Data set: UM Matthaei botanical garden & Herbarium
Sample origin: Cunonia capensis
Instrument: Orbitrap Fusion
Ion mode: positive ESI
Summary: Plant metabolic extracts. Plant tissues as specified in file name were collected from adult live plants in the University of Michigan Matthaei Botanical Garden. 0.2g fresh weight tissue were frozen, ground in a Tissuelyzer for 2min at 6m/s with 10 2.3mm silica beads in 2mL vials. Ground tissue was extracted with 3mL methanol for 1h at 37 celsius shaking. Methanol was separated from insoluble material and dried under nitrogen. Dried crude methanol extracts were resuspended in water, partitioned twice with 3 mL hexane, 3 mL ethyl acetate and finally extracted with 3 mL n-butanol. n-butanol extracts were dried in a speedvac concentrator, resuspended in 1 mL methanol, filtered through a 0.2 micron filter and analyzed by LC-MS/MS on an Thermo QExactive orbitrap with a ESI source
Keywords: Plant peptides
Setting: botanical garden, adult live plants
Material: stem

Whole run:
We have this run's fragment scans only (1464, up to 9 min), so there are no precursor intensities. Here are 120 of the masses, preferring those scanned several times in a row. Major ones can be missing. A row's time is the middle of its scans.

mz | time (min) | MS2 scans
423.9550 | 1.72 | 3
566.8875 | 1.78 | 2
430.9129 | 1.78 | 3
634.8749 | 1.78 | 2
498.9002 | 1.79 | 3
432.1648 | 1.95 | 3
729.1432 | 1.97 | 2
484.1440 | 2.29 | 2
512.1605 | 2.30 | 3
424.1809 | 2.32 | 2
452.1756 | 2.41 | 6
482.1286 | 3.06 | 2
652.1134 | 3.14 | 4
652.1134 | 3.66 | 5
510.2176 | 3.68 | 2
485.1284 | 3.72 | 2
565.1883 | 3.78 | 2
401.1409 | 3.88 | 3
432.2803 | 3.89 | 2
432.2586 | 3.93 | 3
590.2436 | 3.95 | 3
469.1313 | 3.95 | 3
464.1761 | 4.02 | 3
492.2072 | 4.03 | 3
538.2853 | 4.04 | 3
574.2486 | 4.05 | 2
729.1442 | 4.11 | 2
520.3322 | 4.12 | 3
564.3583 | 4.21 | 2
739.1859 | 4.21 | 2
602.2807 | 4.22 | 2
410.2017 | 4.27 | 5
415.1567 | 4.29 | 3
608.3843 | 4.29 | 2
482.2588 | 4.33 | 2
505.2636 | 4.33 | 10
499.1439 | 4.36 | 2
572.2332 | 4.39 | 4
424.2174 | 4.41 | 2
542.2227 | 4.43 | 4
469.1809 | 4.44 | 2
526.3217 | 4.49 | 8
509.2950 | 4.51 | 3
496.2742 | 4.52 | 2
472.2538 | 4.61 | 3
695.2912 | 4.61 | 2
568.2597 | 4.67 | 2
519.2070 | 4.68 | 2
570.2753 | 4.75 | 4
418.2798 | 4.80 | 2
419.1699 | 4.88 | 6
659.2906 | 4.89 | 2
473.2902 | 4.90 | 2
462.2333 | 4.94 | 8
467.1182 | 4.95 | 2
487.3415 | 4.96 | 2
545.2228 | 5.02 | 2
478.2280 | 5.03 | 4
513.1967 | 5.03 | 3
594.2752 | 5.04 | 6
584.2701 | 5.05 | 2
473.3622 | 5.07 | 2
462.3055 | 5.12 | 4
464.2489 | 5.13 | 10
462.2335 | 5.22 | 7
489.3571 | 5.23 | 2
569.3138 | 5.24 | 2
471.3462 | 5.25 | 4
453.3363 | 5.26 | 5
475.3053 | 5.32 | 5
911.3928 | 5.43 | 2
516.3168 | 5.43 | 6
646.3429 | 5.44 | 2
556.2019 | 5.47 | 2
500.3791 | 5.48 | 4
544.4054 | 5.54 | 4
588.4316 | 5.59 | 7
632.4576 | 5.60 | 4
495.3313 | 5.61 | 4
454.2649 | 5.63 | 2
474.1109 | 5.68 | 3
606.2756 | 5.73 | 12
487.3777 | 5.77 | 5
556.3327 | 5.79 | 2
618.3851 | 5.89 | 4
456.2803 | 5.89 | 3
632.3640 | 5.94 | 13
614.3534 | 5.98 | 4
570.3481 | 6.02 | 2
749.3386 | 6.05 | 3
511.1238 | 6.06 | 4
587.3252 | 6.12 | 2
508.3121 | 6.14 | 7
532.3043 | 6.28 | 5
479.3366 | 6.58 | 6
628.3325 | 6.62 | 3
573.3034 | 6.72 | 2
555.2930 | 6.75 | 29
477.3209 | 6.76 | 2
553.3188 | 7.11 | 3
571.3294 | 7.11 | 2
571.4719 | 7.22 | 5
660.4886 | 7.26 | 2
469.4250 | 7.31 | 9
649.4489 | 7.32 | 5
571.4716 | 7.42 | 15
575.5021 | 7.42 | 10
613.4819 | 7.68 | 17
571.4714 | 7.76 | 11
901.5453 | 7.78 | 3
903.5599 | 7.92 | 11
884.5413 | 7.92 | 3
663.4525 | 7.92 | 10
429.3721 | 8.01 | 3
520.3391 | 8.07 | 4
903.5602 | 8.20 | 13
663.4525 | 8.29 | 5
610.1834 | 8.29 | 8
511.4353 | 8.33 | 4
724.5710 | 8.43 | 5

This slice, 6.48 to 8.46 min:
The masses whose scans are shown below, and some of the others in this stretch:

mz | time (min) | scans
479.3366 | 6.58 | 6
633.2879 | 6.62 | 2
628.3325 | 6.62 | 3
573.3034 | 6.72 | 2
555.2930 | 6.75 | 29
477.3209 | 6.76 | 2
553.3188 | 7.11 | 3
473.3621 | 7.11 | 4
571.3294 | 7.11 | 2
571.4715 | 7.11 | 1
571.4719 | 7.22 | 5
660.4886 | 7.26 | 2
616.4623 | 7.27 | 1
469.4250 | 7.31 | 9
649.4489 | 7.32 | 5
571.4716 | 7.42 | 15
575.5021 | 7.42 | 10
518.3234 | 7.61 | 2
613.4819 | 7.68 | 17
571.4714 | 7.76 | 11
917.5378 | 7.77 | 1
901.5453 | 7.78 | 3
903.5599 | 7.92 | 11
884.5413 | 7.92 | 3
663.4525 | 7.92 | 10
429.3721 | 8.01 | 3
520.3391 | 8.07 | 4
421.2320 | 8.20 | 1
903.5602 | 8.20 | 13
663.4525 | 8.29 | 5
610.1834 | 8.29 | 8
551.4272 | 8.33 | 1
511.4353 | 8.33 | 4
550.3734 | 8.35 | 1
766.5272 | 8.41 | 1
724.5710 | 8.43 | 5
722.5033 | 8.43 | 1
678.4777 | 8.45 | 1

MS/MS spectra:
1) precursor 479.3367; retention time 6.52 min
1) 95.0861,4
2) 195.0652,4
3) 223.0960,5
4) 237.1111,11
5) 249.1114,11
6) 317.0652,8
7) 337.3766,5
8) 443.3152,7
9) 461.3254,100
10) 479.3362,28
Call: C28H47O6+; most likely C28H46O6 as [M+H]+. No structure assigned. Estimated probability 0.86.
Peak assignments: 95.0861 C7H11+; 223.0960 C12H15O4+; 249.1114 C14H17O4+; 443.3152 C28H43O4+ loss of 2 H2O; 461.3254 C28H45O5+ loss of H2O; 479.3362 C28H47O6+ precursor

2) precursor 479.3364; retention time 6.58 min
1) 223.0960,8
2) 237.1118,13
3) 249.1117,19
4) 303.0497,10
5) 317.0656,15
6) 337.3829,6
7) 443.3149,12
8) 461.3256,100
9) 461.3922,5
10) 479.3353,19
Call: C28H47O6+; most likely C28H46O6 as [M+H]+. No structure assigned. Estimated probability 0.85.
Peak assignments: 223.0960 C12H15O4+; 237.1118 C13H17O4+; 249.1117 C14H17O4+; 443.3149 C28H43O4+ loss of 2 H2O; 461.3256 C28H45O5+ loss of H2O; 479.3353 C28H47O6+ precursor

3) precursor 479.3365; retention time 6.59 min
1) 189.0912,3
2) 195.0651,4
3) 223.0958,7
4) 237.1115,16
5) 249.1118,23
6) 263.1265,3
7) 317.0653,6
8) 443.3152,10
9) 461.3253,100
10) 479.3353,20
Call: The ion is C28H47O6+. Estimated probability 0.96.
Peak assignments: 223.0958 C12H15O4+; 237.1115 C13H17O4+; 249.1118 C14H17O4+; 443.3152 C28H43O4+ loss of 2 H2O; 461.3253 C28H45O5+ loss of H2O; 479.3353 C28H47O6+ precursor

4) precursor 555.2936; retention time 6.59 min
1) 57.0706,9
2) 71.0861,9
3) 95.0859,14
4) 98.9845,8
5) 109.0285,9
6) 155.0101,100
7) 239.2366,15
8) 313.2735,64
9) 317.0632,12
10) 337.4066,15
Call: Likely the lipid LPI 16:0 (C25H49O12P, [M+H-H2O]+). Estimated probability 0.71.
Peak assignments: 57.0706 C4H9+; 71.0861 C5H11+; 95.0859 C7H11+; 98.9845 H4O4P+; 109.0285 C6H5O2+; 155.0101 C3H8O5P+; 239.2366 C16H31O+; 313.2735 C19H37O3+; 317.0632 C9H18O10P+

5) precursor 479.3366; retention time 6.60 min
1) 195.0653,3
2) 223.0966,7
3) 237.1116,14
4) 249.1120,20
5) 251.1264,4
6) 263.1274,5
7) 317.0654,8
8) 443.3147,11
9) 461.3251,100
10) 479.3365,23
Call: The ion is C28H47O6+. Estimated probability 0.96.
Peak assignments: 223.0966 C12H15O4+; 237.1116 C13H17O4+; 249.1120 C14H17O4+; 263.1274 C15H19O4+; 443.3147 C28H43O4+ loss of 2 H2O; 461.3251 C28H45O5+ loss of H2O; 479.3365 C28H47O6+ precursor

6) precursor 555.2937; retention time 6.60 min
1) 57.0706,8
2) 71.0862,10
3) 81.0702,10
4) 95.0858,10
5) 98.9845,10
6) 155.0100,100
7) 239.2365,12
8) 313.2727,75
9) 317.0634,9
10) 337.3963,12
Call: Likely the lipid LPI 16:0 (C25H49O12P, [M+H-H2O]+). Estimated probability 0.72.
Peak assignments: 57.0706 C4H9+; 71.0862 C5H11+; 81.0702 C6H9+; 95.0858 C7H11+; 98.9845 H4O4P+; 155.0100 C3H8O5P+; 239.2365 C16H31O+; 317.0634 C9H18O10P+

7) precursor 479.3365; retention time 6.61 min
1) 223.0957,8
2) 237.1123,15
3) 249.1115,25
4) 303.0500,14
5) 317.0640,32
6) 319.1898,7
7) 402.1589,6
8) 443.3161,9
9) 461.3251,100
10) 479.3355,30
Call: C28H47O6+; most likely C28H46O6 as [M+H]+. No structure assigned. Estimated probability 0.84.
Peak assignments: 223.0957 C12H15O4+; 237.1123 C13H17O4+; 249.1115 C14H17O4+; 319.1898 C19H27O4+; 443.3161 C28H43O4+ loss of 2 H2O; 461.3251 C28H45O5+ loss of H2O; 479.3355 C28H47O6+ precursor

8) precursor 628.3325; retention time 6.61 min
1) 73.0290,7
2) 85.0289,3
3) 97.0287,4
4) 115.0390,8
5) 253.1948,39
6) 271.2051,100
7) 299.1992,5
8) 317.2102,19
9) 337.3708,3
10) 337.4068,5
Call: C31H50NO12+; most likely C31H46O12 as [M+NH4]+. No structure assigned. Estimated probability 0.99. Class: Prenol lipids.
Peak assignments: 73.0290 C3H5O2+; 115.0390 C5H7O3+; 253.1948 C19H25+; 271.2051 C19H27O+; 317.2102 C20H29O3+

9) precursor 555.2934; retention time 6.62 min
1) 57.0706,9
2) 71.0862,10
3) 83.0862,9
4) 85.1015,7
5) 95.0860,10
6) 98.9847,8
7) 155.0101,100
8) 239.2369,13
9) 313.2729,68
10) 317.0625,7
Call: Likely the lipid LPI 16:0 (C25H49O12P, [M+H-H2O]+). Estimated probability 0.72.
Peak assignments: 57.0706 C4H9+; 71.0862 C5H11+; 83.0862 C6H11+; 85.1015 C6H13+; 95.0860 C7H11+; 98.9847 H4O4P+; 155.0101 C3H8O5P+; 239.2369 C16H31O+; 313.2729 C19H37O3+; 317.0625 C9H18O10P+

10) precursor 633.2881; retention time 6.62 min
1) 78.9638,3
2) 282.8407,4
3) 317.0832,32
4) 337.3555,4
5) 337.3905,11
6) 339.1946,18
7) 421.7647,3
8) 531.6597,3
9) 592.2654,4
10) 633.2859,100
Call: Appears at about the same time as scan 8, and the two masses fit one molecule, C31H46O12, as [M+NH4]+ there and [M+Na]+ here. The ion is then C31H46NaO12+.

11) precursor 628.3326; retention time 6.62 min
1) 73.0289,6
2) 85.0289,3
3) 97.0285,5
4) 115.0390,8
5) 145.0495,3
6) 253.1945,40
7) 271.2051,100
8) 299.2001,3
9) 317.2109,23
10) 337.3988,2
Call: C31H50NO12+; most likely C31H46O12 as [M+NH4]+. No structure assigned. Estimated probability 0.99. Class: Prenol lipids.
Peak assignments: 73.0289 C3H5O2+; 97.0285 C5H5O2+; 115.0390 C5H7O3+; 253.1945 C19H25+; 271.2051 C19H27O+; 317.2109 C20H29O3+

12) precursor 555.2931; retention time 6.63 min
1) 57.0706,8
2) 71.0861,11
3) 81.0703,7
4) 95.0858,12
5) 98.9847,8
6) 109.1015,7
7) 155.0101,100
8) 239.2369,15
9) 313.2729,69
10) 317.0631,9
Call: Likely the lipid LPI 16:0 (C25H49O12P, [M+H-H2O]+). Estimated probability 0.72.
Peak assignments: 57.0706 C4H9+; 71.0861 C5H11+; 81.0703 C6H9+; 95.0858 C7H11+; 98.9847 H4O4P+; 109.1015 C8H13+; 155.0101 C3H8O5P+; 239.2369 C16H31O+; 313.2729 C19H37O3+; 317.0631 C9H18O10P+

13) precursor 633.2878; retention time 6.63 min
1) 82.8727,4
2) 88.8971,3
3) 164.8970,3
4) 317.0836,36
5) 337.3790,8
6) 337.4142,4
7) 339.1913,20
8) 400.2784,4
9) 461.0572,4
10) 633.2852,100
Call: Elutes with scan 8, and together they fit one molecule, C31H46O12, as [M+NH4]+ there and [M+Na]+ here. The ion is then C31H46NaO12+.

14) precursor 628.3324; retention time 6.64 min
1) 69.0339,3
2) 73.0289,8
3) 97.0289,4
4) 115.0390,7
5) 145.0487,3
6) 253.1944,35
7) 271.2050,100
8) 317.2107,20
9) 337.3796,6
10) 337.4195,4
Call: C31H50NO12+; most likely C31H46O12 as [M+NH4]+. No structure assigned. Estimated probability 0.99. Class: Prenol lipids.
Peak assignments: 73.0289 C3H5O2+; 115.0390 C5H7O3+; 253.1944 C19H25+; 271.2050 C19H27O+; 317.2107 C20H29O3+

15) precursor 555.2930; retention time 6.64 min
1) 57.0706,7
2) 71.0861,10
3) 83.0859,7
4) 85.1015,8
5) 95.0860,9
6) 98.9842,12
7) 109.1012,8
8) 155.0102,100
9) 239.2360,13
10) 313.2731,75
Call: Likely the lipid LPI 16:0 (C25H49O12P, [M+H-H2O]+). Estimated probability 0.72.
Peak assignments: 57.0706 C4H9+; 71.0861 C5H11+; 83.0859 C6H11+; 85.1015 C6H13+; 95.0860 C7H11+; 98.9842 H4O4P+; 109.1012 C8H13+; 155.0102 C3H8O5P+; 239.2360 C16H31O+; 313.2731 C19H37O3+

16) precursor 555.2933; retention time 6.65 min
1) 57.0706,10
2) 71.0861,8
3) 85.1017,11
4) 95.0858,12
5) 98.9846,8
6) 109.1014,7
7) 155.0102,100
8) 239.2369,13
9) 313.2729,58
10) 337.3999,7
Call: Likely the lipid LPI 16:0 (C25H49O12P, [M+H-H2O]+). Estimated probability 0.72.
Peak assignments: 57.0706 C4H9+; 71.0861 C5H11+; 85.1017 C6H13+; 95.0858 C7H11+; 98.9846 H4O4P+; 109.1014 C8H13+; 155.0102 C3H8O5P+; 239.2369 C16H31O+; 313.2729 C19H37O3+

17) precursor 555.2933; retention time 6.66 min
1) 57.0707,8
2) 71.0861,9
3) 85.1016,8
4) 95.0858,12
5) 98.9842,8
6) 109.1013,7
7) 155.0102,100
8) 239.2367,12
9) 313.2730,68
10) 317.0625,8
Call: Likely the lipid LPI 16:0 (C25H49O12P, [M+H-H2O]+). Estimated probability 0.72.
Peak assignments: 57.0707 C4H9+; 71.0861 C5H11+; 85.1016 C6H13+; 95.0858 C7H11+; 98.9842 H4O4P+; 109.1013 C8H13+; 155.0102 C3H8O5P+; 239.2367 C16H31O+; 313.2730 C19H37O3+; 317.0625 C9H18O10P+

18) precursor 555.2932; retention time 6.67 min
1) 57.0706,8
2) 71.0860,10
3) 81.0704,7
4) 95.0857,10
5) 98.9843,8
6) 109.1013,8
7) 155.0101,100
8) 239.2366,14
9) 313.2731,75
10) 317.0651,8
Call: Likely the lipid LPI 16:0 (C25H49O12P, [M+H-H2O]+). Estimated probability 0.72.
Peak assignments: 57.0706 C4H9+; 71.0860 C5H11+; 81.0704 C6H9+; 95.0857 C7H11+; 98.9843 H4O4P+; 109.1013 C8H13+; 155.0101 C3H8O5P+; 239.2366 C16H31O+; 313.2731 C19H37O3+

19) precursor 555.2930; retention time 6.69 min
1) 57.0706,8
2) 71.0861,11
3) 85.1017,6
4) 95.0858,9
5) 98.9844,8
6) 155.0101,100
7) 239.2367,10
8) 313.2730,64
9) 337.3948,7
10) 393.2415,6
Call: Likely the lipid LPI 16:0 (C25H49O12P, [M+H-H2O]+). Estimated probability 0.72.
Peak assignments: 57.0706 C4H9+; 71.0861 C5H11+; 85.1017 C6H13+; 95.0858 C7H11+; 98.9844 H4O4P+; 155.0101 C3H8O5P+; 239.2367 C16H31O+; 313.2730 C19H37O3+

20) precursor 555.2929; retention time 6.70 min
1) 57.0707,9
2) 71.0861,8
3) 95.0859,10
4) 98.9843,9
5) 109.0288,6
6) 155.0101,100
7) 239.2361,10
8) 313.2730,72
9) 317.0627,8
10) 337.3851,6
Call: Likely the lipid LPI 16:0 (C25H49O12P, [M+H-H2O]+). Estimated probability 0.72.
Peak assignments: 57.0707 C4H9+; 71.0861 C5H11+; 95.0859 C7H11+; 98.9843 H4O4P+; 109.0288 C6H5O2+; 155.0101 C3H8O5P+; 239.2361 C16H31O+; 313.2730 C19H37O3+; 317.0627 C9H18O10P+

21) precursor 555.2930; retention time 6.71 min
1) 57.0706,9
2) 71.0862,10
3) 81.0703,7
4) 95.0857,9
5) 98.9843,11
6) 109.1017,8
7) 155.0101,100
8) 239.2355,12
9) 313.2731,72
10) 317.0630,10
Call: Likely the lipid LPI 16:0 (C25H49O12P, [M+H-H2O]+). Estimated probability 0.72.
Peak assignments: 57.0706 C4H9+; 71.0862 C5H11+; 81.0703 C6H9+; 95.0857 C7H11+; 98.9843 H4O4P+; 109.1017 C8H13+; 155.0101 C3H8O5P+; 313.2731 C19H37O3+; 317.0630 C9H18O10P+

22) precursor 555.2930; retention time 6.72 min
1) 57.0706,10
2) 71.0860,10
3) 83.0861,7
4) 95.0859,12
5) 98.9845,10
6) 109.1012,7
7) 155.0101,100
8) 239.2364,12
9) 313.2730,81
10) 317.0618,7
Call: Likely the lipid LPI 16:0 (C25H49O12P, [M+H-H2O]+). Estimated probability 0.72.
Peak assignments: 57.0706 C4H9+; 71.0860 C5H11+; 83.0861 C6H11+; 95.0859 C7H11+; 98.9845 H4O4P+; 109.1012 C8H13+; 155.0101 C3H8O5P+; 239.2364 C16H31O+; 313.2730 C19H37O3+

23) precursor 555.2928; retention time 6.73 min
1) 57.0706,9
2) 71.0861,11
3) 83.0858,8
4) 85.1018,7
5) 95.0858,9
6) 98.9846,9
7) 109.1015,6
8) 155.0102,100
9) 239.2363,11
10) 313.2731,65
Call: Likely the lipid LPI 16:0 (C25H49O12P, [M+H-H2O]+). Estimated probability 0.72.
Peak assignments: 57.0706 C4H9+; 71.0861 C5H11+; 83.0858 C6H11+; 85.1018 C6H13+; 95.0858 C7H11+; 98.9846 H4O4P+; 109.1015 C8H13+; 155.0102 C3H8O5P+; 239.2363 C16H31O+; 313.2731 C19H37O3+

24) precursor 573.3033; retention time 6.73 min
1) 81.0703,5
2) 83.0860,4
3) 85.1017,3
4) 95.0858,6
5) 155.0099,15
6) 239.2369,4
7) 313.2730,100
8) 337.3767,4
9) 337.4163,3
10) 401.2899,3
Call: Likely the lipid LPI 16:0 (C25H49O12P, [M+H]+). Estimated probability 0.75.
Peak assignments: 81.0703 C6H9+; 95.0858 C7H11+; 155.0099 C3H8O5P+; 239.2369 C16H31O+; 313.2730 C19H37O3+

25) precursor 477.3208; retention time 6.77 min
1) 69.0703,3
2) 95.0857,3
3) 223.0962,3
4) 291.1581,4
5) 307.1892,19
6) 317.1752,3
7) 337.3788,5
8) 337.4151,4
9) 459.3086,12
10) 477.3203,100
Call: Tentative composition C28H45O6+. This scan alone may not settle the call.

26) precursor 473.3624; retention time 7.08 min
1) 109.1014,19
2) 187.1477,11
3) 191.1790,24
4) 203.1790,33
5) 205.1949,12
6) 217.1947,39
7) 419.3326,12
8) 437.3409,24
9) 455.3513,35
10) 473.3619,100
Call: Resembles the [M+H]+ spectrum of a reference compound (CC(=O)OC(C)(C)C1CCC(C)(C2CCC3(C)C2CCC2C4(C)CCC(O)C(C)(C)C4CCC23C)O1, m/z 503.4095); the precursor differs by -C2H6. So [M+H]+ of C30H48O4. Treat the relationship as a lead only.
Peak assignments: 109.1014 C8H13+; 187.1477 C14H19+; 191.1790 C14H23+; 203.1790 C15H23+; 205.1949 C15H25+; 217.1947 C16H25+; 437.3409 C30H45O2+ loss of 2 H2O; 455.3513 C30H47O3+ loss of H2O; 473.3619 C30H49O4+ precursor

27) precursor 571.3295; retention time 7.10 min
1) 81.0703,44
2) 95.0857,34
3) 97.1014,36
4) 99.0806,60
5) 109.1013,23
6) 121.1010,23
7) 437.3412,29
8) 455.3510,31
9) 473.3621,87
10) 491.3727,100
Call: Tentative formulas, best first: C30H51O8S+, score 0.49. Neutral losses: SO3 to 491.3727. Small ions: 121.1010 C9H13+, 109.1013 C8H13+, 99.0806 C6H11O+, 97.1014 C7H13+, 95.0857 C7H11+, 81.0703 C6H9+.

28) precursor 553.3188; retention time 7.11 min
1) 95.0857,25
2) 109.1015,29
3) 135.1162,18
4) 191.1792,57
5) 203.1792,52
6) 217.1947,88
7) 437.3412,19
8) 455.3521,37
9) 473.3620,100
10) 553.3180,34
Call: Tentative composition C30H49O7S+. Estimated probability 0.68.
Peak assignments: 95.0857 C7H11+; 109.1015 C8H13+; 135.1162 C10H15+; 191.1792 C14H23+; 203.1792 C15H23+; 217.1947 C16H25+; 455.3521 C30H47O3+ loss of H2O4S; 473.3620 C30H49O4+ loss of SO3; 553.3180 C30H49O7S+ precursor

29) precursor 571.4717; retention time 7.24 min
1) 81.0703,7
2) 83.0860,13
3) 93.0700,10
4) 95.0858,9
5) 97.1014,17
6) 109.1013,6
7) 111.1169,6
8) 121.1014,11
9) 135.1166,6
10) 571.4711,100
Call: The ion is C37H63O4+. Estimated probability 0.99. Class: Glycerolipids.
Peak assignments: 81.0703 C6H9+; 83.0860 C6H11+; 93.0700 C7H9+; 95.0858 C7H11+; 97.1014 C7H13+; 109.1013 C8H13+; 111.1169 C8H15+; 121.1014 C9H13+; 135.1166 C10H15+; 571.4711 C37H63O4+ precursor

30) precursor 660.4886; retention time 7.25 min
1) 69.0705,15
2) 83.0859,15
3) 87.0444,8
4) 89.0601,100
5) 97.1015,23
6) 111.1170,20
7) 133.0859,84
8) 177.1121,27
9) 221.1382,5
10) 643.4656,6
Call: [M+NH4]+ of C32H66O12; a weak lead is CCCCCCCCCCOCCOCCOCCOCCOCCOCCOCCOCCOCCOCCOCCO or something close to it. Estimated probability 0.52. Class: Organooxygen compounds.
Possible structures for C32H66O12 [M+NH4]+ (probability): CCCCCCCCCCOCCOCCOCCOCCOCCOCCOCCOCCOCCOCCOCCO, p=34%; none of these, p=66%
Peak assignments: 69.0705 C5H9+; 83.0859 C6H11+; 87.0444 C4H7O2+; 89.0601 C4H9O2+; 97.1015 C7H13+; 111.1170 C8H15+; 133.0859 C6H13O3+; 177.1121 C8H17O4+; 221.1382 C10H21O5+

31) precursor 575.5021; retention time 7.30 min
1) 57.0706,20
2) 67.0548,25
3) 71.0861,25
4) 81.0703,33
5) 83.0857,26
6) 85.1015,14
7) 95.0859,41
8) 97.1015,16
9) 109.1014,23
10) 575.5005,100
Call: C37H67O4+; most likely C37H68O5 as [M+H-H2O]+. No structure assigned. Estimated probability 0.91. Class: Glycerolipids.
Peak assignments: 57.0706 C4H9+; 67.0548 C5H7+; 71.0861 C5H11+; 81.0703 C6H9+; 83.0857 C6H11+; 85.1015 C6H13+; 95.0859 C7H11+; 97.1015 C7H13+; 109.1014 C8H13+; 575.5005 C37H67O4+ precursor

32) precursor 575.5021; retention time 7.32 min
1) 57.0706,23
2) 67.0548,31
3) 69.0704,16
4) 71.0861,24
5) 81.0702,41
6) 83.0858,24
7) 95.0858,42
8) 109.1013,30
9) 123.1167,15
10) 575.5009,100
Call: C37H67O4+; most likely C37H68O5 as [M+H-H2O]+. No structure assigned. Estimated probability 0.92.
Peak assignments: 57.0706 C4H9+; 67.0548 C5H7+; 69.0704 C5H9+; 71.0861 C5H11+; 81.0702 C6H9+; 83.0858 C6H11+; 95.0858 C7H11+; 109.1013 C8H13+; 123.1167 C9H15+; 575.5009 C37H67O4+ precursor

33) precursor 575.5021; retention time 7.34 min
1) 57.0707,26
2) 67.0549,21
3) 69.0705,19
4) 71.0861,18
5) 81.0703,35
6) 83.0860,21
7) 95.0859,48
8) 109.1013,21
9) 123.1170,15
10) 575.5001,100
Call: C37H67O4+; most likely C37H68O5 as [M+H-H2O]+. No structure assigned. Estimated probability 0.91. Class: Glycerolipids.
Peak assignments: 57.0707 C4H9+; 67.0549 C5H7+; 69.0705 C5H9+; 71.0861 C5H11+; 81.0703 C6H9+; 83.0860 C6H11+; 95.0859 C7H11+; 109.1013 C8H13+; 123.1170 C9H15+; 575.5001 C37H67O4+ precursor

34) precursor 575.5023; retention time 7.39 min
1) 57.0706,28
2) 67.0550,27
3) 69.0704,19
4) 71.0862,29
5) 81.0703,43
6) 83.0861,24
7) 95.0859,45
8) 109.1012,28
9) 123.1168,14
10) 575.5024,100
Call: C37H67O4+; most likely C37H68O5 as [M+H-H2O]+. No structure assigned. Estimated probability 0.94. Class: Glycerolipids.
Peak assignments: 57.0706 C4H9+; 67.0550 C5H7+; 69.0704 C5H9+; 71.0862 C5H11+; 81.0703 C6H9+; 83.0861 C6H11+; 95.0859 C7H11+; 109.1012 C8H13+; 123.1168 C9H15+; 575.5024 C37H67O4+ precursor

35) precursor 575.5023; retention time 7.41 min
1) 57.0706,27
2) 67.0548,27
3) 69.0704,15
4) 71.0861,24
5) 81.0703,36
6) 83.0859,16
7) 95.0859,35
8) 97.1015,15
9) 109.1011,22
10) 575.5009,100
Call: C37H67O4+; most likely C37H68O5 as [M+H-H2O]+. No structure assigned. Estimated probability 0.92. Class: Glycerolipids.
Peak assignments: 57.0706 C4H9+; 67.0548 C5H7+; 69.0704 C5H9+; 71.0861 C5H11+; 81.0703 C6H9+; 83.0859 C6H11+; 95.0859 C7H11+; 97.1015 C7H13+; 109.1011 C8H13+; 575.5009 C37H67O4+ precursor

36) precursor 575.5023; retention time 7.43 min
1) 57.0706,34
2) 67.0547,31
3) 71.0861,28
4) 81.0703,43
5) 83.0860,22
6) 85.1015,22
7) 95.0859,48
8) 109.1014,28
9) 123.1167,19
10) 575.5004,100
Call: C37H67O4+; most likely C37H68O5 as [M+H-H2O]+. No structure assigned. Estimated probability 0.92.
Peak assignments: 57.0706 C4H9+; 67.0547 C5H7+; 71.0861 C5H11+; 81.0703 C6H9+; 83.0860 C6H11+; 85.1015 C6H13+; 95.0859 C7H11+; 109.1014 C8H13+; 123.1167 C9H15+; 575.5004 C37H67O4+ precursor

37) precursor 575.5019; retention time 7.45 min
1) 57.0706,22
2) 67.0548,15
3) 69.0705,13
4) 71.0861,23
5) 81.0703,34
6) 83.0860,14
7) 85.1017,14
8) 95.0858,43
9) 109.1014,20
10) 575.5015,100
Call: C37H67O4+; most likely C37H68O5 as [M+H-H2O]+. No structure assigned. Estimated probability 0.94. Class: Glycerolipids.
Peak assignments: 57.0706 C4H9+; 67.0548 C5H7+; 69.0705 C5H9+; 71.0861 C5H11+; 81.0703 C6H9+; 83.0860 C6H11+; 85.1017 C6H13+; 95.0858 C7H11+; 109.1014 C8H13+; 575.5015 C37H67O4+ precursor

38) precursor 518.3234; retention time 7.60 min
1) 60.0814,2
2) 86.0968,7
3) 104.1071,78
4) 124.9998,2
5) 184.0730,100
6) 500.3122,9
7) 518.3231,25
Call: [M+H]+ of LPC 18:3, C26H48NO7P (rule-based lipid annotation).
Peak assignments: 86.0968 C5H12N+; 104.1071 C5H14NO+; 184.0730 C5H15NO4P+; 500.3122 C26H47NO6P+ loss of H2O; 518.3231 C26H49NO7P+ precursor

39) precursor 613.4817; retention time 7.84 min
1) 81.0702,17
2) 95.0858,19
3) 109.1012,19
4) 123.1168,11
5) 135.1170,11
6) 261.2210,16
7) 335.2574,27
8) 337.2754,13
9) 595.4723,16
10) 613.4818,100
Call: C39H65O5+; most likely C39H64O5 as [M+H]+. No structure assigned. Estimated probability 0.98.
Peak assignments: 81.0702 C6H9+; 95.0858 C7H11+; 109.1012 C8H13+; 123.1168 C9H15+; 135.1170 C10H15+; 261.2210 C18H29O+; 335.2574 C21H35O3+; 595.4723 C39H63O4+ loss of H2O; 613.4818 C39H65O5+ precursor

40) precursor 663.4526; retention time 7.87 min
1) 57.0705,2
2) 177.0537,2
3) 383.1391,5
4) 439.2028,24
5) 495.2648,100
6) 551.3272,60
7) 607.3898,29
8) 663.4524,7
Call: Putatively Tris(2,4-di-tert-butylphenyl)phosphate (C42H63O4P, [M+H]+): CC(C)(C)c1ccc(OP(=O)(Oc2ccc(C(C)(C)C)cc2C(C)(C)C)Oc2ccc(C(C)(C)C)cc2C(C)(C)C)c(C(C)(C)C)c1.
Peak assignments: 439.2028 C26H32O4P+; 495.2648 C30H40O4P+; 551.3272 C34H48O4P+; 607.3898 C38H56O4P+ loss of C4H8; 663.4524 C42H64O4P+ precursor

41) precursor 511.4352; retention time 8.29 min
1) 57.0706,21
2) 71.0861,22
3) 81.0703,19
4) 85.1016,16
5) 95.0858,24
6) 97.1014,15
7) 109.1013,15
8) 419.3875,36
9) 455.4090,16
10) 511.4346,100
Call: Tentative composition C31H59O5+. Estimated probability 0.53.
Peak assignments: 57.0706 C4H9+; 71.0861 C5H11+; 81.0703 C6H9+; 85.1016 C6H13+; 95.0858 C7H11+; 97.1014 C7H13+; 109.1013 C8H13+; 419.3875 C28H51O2+ loss of C3H8O3; 455.4090 C28H55O4+ loss of C3H4O; 511.4346 C31H59O5+ precursor

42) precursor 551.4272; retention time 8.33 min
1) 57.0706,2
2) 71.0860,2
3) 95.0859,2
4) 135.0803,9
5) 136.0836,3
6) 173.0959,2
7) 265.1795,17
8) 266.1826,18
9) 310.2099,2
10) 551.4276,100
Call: Small ions: 135.0803 C9H11O+, 95.0859 C7H11+, 71.0860 C5H11+.

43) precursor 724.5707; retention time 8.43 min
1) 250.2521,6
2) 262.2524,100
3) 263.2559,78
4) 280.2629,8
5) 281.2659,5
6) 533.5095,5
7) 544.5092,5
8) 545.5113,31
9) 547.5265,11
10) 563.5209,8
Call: C42H78NO8+; most likely C42H77NO8 as [M+H]+. No structure assigned.

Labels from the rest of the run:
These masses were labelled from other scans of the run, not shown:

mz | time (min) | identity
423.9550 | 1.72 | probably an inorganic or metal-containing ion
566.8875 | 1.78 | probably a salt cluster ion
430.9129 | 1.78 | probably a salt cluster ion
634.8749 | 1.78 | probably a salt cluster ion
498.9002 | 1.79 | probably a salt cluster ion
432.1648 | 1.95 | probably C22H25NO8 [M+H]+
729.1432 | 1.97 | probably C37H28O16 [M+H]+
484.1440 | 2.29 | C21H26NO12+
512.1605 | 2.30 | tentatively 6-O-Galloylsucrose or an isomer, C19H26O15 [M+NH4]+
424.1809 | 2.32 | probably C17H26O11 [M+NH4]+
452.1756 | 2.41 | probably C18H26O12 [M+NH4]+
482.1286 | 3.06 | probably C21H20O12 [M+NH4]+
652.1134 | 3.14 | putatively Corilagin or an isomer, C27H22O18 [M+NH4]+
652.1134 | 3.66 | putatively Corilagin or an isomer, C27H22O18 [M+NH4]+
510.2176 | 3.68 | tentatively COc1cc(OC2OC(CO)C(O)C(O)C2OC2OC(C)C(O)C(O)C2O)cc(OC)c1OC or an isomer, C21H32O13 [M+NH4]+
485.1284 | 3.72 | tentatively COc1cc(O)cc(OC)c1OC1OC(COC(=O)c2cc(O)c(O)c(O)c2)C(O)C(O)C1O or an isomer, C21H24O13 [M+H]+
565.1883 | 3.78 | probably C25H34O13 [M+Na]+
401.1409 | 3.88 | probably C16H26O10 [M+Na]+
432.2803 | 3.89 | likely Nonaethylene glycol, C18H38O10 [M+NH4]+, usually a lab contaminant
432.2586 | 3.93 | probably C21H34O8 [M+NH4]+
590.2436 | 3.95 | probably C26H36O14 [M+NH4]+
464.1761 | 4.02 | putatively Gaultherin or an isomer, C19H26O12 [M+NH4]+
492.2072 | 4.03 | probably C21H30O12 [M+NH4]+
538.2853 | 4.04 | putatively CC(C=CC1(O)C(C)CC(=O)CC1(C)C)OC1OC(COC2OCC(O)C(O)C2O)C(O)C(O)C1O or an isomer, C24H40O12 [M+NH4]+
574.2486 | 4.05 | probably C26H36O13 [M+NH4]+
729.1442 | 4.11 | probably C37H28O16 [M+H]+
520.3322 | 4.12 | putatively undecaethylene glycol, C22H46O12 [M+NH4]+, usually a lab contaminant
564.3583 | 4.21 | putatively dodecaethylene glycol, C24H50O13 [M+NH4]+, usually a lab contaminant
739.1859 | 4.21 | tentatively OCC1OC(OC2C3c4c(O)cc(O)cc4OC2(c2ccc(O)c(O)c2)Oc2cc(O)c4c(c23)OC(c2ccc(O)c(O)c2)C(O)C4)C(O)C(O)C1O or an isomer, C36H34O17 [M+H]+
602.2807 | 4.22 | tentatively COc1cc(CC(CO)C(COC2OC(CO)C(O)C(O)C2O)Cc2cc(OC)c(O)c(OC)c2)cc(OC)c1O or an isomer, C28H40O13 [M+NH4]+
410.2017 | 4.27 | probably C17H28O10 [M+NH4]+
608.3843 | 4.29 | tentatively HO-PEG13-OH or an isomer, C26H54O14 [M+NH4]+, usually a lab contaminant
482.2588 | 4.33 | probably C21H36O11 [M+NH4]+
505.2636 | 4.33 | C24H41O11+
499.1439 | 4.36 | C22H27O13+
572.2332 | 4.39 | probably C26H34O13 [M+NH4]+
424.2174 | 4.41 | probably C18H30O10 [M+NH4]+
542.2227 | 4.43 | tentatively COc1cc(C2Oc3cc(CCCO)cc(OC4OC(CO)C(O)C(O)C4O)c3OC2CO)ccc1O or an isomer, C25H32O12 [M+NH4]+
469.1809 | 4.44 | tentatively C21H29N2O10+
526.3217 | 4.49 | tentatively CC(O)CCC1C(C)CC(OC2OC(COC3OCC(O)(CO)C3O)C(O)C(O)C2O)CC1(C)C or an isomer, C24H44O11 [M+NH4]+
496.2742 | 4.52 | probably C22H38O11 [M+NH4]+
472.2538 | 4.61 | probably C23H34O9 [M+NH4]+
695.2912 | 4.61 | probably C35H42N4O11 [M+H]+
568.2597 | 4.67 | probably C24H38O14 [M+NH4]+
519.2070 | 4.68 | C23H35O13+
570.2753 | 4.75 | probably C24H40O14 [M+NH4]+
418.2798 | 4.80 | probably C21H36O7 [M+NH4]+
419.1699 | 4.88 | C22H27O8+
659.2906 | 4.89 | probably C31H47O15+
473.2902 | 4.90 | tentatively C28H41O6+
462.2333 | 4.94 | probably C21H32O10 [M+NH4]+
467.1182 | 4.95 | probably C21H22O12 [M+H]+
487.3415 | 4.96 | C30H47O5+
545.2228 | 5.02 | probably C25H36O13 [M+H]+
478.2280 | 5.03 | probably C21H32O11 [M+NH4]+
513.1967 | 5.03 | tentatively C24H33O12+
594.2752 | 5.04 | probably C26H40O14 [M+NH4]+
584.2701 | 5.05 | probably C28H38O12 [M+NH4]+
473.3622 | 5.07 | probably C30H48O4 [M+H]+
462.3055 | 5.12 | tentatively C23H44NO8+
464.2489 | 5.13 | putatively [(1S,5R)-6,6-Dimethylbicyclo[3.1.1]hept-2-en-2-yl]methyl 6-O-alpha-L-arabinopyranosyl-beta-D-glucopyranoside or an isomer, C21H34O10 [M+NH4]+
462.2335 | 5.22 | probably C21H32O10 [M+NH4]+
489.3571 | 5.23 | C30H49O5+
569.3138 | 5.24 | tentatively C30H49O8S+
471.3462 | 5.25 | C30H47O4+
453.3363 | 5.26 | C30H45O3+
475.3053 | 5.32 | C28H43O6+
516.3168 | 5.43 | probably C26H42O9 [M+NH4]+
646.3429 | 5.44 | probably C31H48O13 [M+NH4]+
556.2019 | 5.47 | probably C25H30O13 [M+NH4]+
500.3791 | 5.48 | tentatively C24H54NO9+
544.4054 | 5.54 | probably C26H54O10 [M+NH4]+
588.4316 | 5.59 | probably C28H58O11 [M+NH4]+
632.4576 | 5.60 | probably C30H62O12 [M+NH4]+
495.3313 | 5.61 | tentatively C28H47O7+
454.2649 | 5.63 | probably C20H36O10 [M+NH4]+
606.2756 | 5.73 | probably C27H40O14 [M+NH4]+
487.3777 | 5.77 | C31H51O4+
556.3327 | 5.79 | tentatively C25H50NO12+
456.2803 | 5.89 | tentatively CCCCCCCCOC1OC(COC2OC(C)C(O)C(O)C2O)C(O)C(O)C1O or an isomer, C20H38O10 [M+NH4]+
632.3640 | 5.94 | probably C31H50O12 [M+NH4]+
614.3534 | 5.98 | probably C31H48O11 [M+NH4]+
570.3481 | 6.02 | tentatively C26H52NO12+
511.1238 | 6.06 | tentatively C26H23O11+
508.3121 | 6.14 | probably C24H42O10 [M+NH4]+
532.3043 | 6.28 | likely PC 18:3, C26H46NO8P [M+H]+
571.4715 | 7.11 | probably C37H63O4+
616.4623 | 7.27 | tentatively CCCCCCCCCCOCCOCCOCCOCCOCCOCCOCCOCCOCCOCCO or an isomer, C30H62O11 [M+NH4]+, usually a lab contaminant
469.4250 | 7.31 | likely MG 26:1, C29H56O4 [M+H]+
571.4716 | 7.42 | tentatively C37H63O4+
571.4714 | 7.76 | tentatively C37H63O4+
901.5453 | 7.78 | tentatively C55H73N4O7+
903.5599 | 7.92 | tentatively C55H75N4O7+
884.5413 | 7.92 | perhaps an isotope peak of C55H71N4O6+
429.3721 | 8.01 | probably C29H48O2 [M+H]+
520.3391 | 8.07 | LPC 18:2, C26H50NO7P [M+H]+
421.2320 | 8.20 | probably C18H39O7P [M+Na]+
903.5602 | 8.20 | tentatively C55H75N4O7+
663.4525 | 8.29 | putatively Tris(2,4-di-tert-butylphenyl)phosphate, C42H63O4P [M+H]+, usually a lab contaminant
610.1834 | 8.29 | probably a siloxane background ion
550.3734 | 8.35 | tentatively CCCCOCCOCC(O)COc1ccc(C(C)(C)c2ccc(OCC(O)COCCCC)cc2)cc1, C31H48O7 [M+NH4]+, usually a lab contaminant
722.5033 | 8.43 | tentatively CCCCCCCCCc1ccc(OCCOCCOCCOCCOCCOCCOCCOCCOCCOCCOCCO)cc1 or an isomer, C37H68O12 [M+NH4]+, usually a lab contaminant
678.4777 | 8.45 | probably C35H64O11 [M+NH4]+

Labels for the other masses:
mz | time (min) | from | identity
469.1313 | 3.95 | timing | probably [M+Na]+ of the molecule that gives 464.1761 (putatively Gaultherin or an isomer)
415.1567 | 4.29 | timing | probably [M+Na]+ of the molecule that gives 410.2017 (C17H28O10)
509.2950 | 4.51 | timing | probably [M+H]+ of the molecule that gives 526.3217 (C24H44O11)
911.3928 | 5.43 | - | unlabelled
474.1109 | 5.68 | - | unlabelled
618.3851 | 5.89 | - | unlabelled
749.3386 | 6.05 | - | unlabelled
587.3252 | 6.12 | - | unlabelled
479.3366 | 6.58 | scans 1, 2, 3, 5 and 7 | probably C28H46O6 [M+H]+
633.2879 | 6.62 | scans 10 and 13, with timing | probably [M+Na]+ of the molecule that gives 628.3325 (C31H46O12)
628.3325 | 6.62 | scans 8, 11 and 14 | probably C31H46O12 [M+NH4]+
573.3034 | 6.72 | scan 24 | likely LPI 16:0, C25H49O12P [M+H]+
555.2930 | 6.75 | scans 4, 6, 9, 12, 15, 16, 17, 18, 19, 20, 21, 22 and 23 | likely LPI 16:0, C25H49O12P [M+H-H2O]+
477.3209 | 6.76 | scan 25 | tentatively C28H45O6+
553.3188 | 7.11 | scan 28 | tentatively C30H49O7S+
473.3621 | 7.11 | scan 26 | probably C30H48O4 [M+H]+
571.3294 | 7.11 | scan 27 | unlabelled
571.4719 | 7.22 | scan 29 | C37H63O4+
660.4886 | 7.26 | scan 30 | tentatively CCCCCCCCCCOCCOCCOCCOCCOCCOCCOCCOCCOCCOCCOCCO or an isomer, C32H66O12 [M+NH4]+, usually a lab contaminant
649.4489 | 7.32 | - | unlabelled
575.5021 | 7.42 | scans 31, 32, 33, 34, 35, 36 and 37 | probably C37H68O5 [M+H-H2O]+
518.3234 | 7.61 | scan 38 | LPC 18:3, C26H48NO7P [M+H]+
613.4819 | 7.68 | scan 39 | probably C39H64O5 [M+H]+
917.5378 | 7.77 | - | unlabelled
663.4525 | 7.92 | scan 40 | putatively Tris(2,4-di-tert-butylphenyl)phosphate, C42H63O4P [M+H]+, usually a lab contaminant
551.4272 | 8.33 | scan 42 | unlabelled
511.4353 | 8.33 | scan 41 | tentatively C31H59O5+
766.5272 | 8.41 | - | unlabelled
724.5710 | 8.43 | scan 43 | probably C42H77NO8 [M+H]+

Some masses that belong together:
- At 4.02 min, 2 masses probably come from one molecule, putatively Gaultherin or an isomer (C19H26O12): 464.1761 [M+NH4]+ and 469.1313 [M+Na]+.
- At 4.27 min, 2 masses probably come from one molecule, C17H28O10: 410.2017 [M+NH4]+ and 415.1567 [M+Na]+.
- At 4.49 min, 2 masses probably come from one molecule, tentatively CC(O)CCC1C(C)CC(OC2OC(COC3OCC(O)(CO)C3O)C(O)C(O)C2O)CC1(C)C or an isomer (C24H44O11): 526.3217 [M+NH4]+ and 509.2950 [M+H]+.
- At 6.62 min, 2 masses probably come from one molecule, C31H46O12: 628.3325 [M+NH4]+ and 633.2879 [M+Na]+.